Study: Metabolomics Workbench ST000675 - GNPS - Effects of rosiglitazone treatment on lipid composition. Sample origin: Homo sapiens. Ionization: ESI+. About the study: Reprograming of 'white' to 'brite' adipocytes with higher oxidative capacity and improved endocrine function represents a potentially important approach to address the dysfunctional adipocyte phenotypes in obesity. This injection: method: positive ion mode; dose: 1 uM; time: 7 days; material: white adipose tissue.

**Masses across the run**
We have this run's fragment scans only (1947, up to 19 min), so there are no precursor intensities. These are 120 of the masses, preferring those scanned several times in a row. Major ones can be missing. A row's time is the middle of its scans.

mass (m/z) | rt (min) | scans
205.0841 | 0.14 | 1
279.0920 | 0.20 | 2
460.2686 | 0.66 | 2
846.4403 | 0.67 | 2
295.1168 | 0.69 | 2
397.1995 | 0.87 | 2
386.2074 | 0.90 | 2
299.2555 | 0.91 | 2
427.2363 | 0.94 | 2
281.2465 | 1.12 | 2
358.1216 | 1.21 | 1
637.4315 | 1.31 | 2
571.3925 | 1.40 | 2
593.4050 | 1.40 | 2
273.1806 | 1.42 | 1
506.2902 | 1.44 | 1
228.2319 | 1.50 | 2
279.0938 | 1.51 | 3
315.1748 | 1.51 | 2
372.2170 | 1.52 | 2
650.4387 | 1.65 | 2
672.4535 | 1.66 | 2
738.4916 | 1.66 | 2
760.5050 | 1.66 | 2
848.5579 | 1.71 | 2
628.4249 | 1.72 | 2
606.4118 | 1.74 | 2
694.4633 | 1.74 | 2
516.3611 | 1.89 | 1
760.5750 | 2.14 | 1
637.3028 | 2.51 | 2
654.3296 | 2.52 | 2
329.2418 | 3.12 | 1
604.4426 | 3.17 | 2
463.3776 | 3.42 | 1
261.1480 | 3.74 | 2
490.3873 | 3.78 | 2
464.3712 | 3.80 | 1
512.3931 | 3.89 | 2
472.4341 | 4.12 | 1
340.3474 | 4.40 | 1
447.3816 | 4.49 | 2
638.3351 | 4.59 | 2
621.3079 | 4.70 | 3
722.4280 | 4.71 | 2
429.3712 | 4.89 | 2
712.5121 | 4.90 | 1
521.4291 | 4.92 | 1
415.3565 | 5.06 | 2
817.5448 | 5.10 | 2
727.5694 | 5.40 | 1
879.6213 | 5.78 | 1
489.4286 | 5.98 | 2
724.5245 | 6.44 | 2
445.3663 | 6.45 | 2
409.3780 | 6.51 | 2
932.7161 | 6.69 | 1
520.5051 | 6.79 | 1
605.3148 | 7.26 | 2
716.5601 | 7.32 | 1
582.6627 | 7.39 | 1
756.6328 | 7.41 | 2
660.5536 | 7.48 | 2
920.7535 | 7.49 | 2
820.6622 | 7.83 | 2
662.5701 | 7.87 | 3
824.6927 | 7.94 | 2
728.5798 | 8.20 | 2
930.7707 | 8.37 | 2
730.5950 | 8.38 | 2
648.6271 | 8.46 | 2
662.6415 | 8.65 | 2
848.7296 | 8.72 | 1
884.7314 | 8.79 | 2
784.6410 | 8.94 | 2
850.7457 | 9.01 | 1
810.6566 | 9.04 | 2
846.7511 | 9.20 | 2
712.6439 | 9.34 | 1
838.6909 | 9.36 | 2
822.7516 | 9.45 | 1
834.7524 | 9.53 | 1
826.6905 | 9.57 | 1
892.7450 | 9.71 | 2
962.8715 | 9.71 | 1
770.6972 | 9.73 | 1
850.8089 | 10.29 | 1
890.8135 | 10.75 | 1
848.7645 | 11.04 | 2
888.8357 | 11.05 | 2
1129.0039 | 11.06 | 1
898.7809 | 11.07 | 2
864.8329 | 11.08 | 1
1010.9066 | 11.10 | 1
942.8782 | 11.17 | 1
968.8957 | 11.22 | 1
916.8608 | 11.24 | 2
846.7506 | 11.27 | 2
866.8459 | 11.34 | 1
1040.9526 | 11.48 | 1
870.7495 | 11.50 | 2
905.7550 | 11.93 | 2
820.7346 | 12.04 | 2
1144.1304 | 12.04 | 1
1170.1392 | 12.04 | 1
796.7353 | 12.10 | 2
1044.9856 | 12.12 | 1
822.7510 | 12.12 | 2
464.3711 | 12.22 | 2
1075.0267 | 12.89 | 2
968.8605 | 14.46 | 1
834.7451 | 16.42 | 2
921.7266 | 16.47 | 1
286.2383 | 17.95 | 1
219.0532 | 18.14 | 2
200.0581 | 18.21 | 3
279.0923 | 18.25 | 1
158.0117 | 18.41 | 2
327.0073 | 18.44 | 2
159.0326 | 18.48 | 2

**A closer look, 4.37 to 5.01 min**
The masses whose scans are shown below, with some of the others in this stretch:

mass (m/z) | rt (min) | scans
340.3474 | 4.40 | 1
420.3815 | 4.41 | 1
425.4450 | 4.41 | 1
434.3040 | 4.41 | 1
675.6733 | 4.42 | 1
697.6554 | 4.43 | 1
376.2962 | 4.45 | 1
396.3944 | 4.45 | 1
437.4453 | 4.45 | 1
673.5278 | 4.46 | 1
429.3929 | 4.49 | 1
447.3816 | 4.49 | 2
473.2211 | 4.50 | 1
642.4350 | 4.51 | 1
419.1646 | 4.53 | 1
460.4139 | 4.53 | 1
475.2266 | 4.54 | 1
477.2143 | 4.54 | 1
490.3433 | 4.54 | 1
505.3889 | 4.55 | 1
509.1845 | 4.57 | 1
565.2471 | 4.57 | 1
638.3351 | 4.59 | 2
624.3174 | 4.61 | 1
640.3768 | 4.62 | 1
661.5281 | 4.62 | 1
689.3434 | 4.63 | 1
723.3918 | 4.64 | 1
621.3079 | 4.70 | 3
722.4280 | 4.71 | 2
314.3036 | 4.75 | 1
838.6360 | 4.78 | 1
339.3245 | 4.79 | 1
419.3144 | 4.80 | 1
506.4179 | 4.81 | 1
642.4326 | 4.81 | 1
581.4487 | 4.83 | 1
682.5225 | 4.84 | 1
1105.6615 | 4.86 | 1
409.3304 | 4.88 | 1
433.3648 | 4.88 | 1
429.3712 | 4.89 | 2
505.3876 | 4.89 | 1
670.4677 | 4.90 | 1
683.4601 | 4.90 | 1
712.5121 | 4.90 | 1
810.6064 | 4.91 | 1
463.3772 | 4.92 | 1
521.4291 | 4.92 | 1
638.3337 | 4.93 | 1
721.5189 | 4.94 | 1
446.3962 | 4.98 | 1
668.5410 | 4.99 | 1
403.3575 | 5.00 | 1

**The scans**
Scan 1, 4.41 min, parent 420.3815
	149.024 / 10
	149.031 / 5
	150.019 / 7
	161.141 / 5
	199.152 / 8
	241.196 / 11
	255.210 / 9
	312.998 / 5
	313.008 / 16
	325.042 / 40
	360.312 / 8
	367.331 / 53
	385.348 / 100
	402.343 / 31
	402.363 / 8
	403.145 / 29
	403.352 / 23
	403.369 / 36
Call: Composition C27H50NO2+; not identified further.

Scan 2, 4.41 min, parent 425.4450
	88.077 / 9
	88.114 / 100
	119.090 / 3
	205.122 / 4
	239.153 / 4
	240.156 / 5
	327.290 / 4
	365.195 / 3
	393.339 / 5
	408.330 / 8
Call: Ion formula probably C27H57N2O+. This scan alone may not settle the call.
Assigned peaks: 88.114 C5H14N+; 88.077 C4H10NO+

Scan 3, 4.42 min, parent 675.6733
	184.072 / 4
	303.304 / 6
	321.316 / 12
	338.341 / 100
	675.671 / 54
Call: Composition C44H87N2O2+; not identified further. Likely class: Fatty Acyls.
Assigned peaks: 675.671 precursor; 338.341 C22H44NO+; 321.316 C22H41O+; 303.304 C22H39+

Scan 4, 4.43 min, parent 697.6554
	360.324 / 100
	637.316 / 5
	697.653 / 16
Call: Composition C44H86N2NaO2+; not identified further.

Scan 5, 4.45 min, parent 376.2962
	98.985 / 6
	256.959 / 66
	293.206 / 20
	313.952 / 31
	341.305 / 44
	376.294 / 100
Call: Ion formula probably C22H43KNO+. This ion alone may not settle the call.

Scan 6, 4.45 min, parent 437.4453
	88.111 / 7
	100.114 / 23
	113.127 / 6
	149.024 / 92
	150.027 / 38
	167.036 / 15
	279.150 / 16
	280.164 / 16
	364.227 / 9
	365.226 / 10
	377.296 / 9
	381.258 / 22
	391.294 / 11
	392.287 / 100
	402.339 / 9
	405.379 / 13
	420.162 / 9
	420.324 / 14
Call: Composition C28H57N2O+; not identified further. This scan alone may not settle the call.

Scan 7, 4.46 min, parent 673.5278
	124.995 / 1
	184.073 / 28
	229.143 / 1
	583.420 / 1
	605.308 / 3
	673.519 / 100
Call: Fragments are those of a sphingomyelin. Mass fits SM 32:2;O2, C37H73N2O6P, as [M+H]+. Only the total of carbons and double bonds is known.
Assigned peaks: 184.073 C5H15NO4P+

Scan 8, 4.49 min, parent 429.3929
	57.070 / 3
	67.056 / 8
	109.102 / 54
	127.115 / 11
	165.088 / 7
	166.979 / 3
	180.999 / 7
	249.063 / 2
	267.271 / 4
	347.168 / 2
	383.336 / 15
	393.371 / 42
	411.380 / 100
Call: Ion formula probably C26H53O4+. This ion alone may not settle the call.

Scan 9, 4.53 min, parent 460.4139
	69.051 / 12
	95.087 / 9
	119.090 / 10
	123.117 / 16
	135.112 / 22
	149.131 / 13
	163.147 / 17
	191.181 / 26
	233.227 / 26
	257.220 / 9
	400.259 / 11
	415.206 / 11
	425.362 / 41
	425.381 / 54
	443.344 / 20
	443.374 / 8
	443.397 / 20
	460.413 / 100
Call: Ion formula probably C30H54NO2+.

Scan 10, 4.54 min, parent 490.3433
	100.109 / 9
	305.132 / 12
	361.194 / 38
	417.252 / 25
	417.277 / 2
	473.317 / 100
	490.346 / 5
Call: Ion formula probably C29H49NO3P+.
Assigned peaks: 490.346 precursor; 473.317 C29H46O3P+ (NH3 lost); 361.194 C21H30O3P+; 305.132 C17H22O3P+

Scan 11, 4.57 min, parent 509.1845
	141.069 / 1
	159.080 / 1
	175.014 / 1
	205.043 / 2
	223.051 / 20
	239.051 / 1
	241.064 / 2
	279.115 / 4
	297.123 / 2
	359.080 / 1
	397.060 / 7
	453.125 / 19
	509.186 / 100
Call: Likely metal adduct ion.

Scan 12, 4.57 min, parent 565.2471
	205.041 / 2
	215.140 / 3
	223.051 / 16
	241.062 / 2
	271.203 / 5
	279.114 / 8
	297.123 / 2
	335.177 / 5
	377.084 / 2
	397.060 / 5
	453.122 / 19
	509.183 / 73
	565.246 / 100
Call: Ion formula probably C29H43O7P2+.
Assigned peaks: 565.246 precursor; 509.183 C25H35O7P2+ (C4H8 lost); 453.122 C21H27O7P2+; 397.060 C17H19O7P2+

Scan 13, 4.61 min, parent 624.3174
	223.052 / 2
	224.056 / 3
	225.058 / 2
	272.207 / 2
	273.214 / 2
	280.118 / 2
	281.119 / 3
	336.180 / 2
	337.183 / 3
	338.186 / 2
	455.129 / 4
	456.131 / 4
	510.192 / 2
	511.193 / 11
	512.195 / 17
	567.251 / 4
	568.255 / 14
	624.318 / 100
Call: Best formula C34H38FN9O2 as [M+H]+; not identified further.
Assigned peaks: 624.318 precursor; 568.255 C30H31FN9O2+ (C4H8 lost); 512.195 C26H23FN9O2+; 456.131 C22H15FN9O2+; 337.183 C20H22FN4+; 336.180 C19H22N5O+; 281.119 C16H14FN4+; 273.214 C10H25N8O+; 225.058 C12H6FN4+; 223.052 C13H7N2O2+

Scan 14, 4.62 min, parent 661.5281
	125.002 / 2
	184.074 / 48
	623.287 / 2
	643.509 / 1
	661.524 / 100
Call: SM 31:1;O2, C36H73N2O6P, [M+H]+; sphingomyelin by its class-specific fragments.
Assigned peaks: 661.524 precursor; 184.074 C5H15NO4P+

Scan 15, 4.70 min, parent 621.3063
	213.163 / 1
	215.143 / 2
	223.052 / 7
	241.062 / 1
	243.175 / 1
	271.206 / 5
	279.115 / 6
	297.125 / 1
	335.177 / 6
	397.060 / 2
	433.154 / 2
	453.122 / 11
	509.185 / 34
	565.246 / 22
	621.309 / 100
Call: Ion C33H51O7P2+, likely [M+H]+ of C33H50O7P2; structure open. Likely class: Benzene and substituted derivatives.
Assigned peaks: 621.309 precursor; 565.246 C29H43O7P2+ (C4H8 lost); 509.185 C25H35O7P2+; 453.122 C21H27O7P2+; 433.154 C19H31O7P2+; 397.060 C17H19O7P2+; 271.206 C19H27O+; 215.143 C15H19O+

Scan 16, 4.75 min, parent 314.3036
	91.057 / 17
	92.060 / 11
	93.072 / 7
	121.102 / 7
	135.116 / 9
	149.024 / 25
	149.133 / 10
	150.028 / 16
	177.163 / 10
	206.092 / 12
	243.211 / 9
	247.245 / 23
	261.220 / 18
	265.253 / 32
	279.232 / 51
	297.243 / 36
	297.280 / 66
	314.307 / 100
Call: Ion formula probably C19H40NO2+. This scan alone may not settle the call.

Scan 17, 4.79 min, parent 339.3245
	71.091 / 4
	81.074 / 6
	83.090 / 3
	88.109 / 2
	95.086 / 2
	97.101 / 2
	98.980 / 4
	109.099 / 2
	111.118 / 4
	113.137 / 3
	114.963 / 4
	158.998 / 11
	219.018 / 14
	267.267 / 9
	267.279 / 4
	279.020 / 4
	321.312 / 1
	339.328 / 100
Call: Ion C22H43O2+, likely [M+H]+ of C22H42O2; structure open.

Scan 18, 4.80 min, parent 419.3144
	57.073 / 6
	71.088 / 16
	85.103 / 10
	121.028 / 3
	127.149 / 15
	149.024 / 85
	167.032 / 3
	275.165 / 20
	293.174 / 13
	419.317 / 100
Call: [M+H]+ of C26H42O4; probably Diisononyl phthalate, CC(C)CCCCCCOC(=O)c1ccccc1C(=O)OCCCCCCC(C)C or a near isomer. Likely class: Benzene and substituted derivatives.
Assigned peaks: 419.317 precursor; 293.174 C17H25O4+; 275.165 C17H23O3+; 149.024 C8H5O3+; 127.149 C9H19+

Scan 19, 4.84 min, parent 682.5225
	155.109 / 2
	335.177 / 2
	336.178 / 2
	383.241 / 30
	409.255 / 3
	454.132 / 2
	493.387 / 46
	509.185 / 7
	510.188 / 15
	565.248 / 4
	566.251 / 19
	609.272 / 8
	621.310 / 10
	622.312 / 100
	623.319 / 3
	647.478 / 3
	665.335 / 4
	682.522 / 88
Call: Composition C39H72NO8+; not identified further.

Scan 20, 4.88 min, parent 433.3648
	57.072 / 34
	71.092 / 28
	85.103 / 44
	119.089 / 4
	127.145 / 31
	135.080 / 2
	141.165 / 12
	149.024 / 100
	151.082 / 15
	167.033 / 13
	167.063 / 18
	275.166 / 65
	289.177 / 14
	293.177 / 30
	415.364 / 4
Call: Ion formula probably C28H49O3+.

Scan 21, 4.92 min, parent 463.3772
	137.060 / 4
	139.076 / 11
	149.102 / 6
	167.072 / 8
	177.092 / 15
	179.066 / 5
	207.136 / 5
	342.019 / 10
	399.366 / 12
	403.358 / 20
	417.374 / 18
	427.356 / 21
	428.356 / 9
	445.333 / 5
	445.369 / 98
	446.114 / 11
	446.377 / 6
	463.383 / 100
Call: Ion C29H51O4+, likely [M+H]+ of C29H50O4; structure open.
Ranked candidates for C29H50O4 [M+H]+: CC1=C(C)C(=O)C2(CCC(C)(O)CCCC(C)CCCC(C)CCCC(C)C)OC2(C)C1=O: 12%; Alpha-Tocospiro A, CC(=O)C1(O)C(C)=C(C)C(=O)C12CCC(C)(CCCC(C)CCCC(C)CCCC(C)C)O2: 11%; CC1=C(CCC(C)(O)CCCC(C)CCCC(C)CCCC(C)C)C(=O)C2(C)OC2(C)C1=O: 11%; CC(=O)C12OC(C)(CCCC(C)CCCC(C)CCCC(C)C)CCC1(O)C(=O)C(C)=C2C: 5%; CC1=C2CCC(C)(CCCC(C)CCCC(C)CCCC(C)C)OC23OC3(C)C(C)(O)C1=O: 3%; something else: 58%
Assigned peaks: 463.383 precursor; 445.369 C29H49O3+ (H2O lost); 427.356 C29H47O2+ (2 H2O lost); 417.374 C28H49O2+ (CH2O2 lost); 403.358 C27H47O2+ (C2H4O2 lost); 399.366 C28H47O+ (CH2O2 + H2O lost); 177.092 C11H13O2+; 139.076 C8H11O2+; 137.060 C8H9O2+

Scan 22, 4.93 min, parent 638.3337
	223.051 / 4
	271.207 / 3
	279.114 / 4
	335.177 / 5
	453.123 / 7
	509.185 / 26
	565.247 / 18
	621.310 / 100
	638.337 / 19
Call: Ion formula probably C33H54NO7P2+.
Ranked candidates for C33H50O7P2 [M+NH4]+: CC(C)(C)c1ccc(OP2OCC3(CO2)COP(=O)(Oc2ccc(C(C)(C)C)cc2C(C)(C)C)OC3)c(C(C)(C)C)c1: 38%; something else: 62%
Assigned peaks: 638.337 precursor; 621.310 C33H51O7P2+ (NH3 lost); 565.247 C29H43O7P2+ (C4H11N lost); 509.185 C25H35O7P2+; 453.123 C21H27O7P2+

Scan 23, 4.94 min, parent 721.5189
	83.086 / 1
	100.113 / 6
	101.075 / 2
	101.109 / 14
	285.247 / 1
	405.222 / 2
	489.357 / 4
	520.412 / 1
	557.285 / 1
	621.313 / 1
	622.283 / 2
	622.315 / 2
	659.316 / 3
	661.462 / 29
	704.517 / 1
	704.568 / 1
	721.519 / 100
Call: By mass alone: 101.109 C5H13N2+, 100.113 C6H14N+. Formula: undetermined. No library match.

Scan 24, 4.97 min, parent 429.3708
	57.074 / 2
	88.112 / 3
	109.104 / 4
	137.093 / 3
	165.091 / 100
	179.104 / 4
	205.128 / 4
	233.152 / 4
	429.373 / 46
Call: Ion formula probably C29H49O2+. This scan alone may not settle the call.
Assigned peaks: 429.373 precursor; 233.152 C15H21O2+; 165.091 C10H13O2+

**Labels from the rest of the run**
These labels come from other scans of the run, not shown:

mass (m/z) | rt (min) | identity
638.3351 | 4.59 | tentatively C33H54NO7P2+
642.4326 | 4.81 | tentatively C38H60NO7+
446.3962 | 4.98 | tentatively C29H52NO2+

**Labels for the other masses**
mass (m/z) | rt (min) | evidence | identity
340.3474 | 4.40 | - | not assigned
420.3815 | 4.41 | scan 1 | probably C27H50NO2+
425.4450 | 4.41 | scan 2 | tentatively C27H57N2O+
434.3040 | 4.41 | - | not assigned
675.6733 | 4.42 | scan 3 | C44H87N2O2+
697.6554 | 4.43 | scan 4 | C44H86N2NaO2+
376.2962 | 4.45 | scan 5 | tentatively C22H43KNO+
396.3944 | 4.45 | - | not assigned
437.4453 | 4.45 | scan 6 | probably C28H57N2O+
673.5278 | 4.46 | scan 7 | SM 32:2;O2, C37H73N2O6P [M+H]+
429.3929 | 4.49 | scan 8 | tentatively C26H53O4+
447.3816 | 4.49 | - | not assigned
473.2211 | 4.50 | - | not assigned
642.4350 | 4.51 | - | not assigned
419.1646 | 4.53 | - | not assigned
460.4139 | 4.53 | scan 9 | tentatively C30H54NO2+
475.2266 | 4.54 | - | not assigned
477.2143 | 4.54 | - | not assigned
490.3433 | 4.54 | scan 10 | tentatively C29H49NO3P+
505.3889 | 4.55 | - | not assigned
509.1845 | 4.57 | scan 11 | probably a metal adduct ion
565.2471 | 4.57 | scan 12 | tentatively C29H43O7P2+
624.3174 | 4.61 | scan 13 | probably C34H38FN9O2 [M+H]+
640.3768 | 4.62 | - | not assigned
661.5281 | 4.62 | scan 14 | SM 31:1;O2, C36H73N2O6P [M+H]+
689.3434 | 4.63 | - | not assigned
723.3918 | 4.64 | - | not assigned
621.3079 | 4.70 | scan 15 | probably C33H50O7P2 [M+H]+
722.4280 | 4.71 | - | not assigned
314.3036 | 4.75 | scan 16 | tentatively C19H40NO2+
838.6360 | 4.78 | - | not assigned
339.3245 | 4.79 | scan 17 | probably C22H42O2 [M+H]+
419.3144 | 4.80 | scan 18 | likely Diisononyl phthalate or an isomer, C26H42O4 [M+H]+, usually a lab contaminant
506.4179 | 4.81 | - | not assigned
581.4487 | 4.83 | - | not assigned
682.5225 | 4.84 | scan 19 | probably C39H72NO8+
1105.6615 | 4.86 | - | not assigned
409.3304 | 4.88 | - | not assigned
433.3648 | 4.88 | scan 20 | tentatively C28H49O3+
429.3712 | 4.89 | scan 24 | tentatively C29H49O2+
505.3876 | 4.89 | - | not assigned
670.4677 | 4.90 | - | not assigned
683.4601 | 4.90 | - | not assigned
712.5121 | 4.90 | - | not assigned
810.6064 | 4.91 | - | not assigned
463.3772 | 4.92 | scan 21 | probably C29H50O4 [M+H]+
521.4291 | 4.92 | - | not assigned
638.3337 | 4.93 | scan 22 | tentatively C33H54NO7P2+
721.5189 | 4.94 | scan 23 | not assigned
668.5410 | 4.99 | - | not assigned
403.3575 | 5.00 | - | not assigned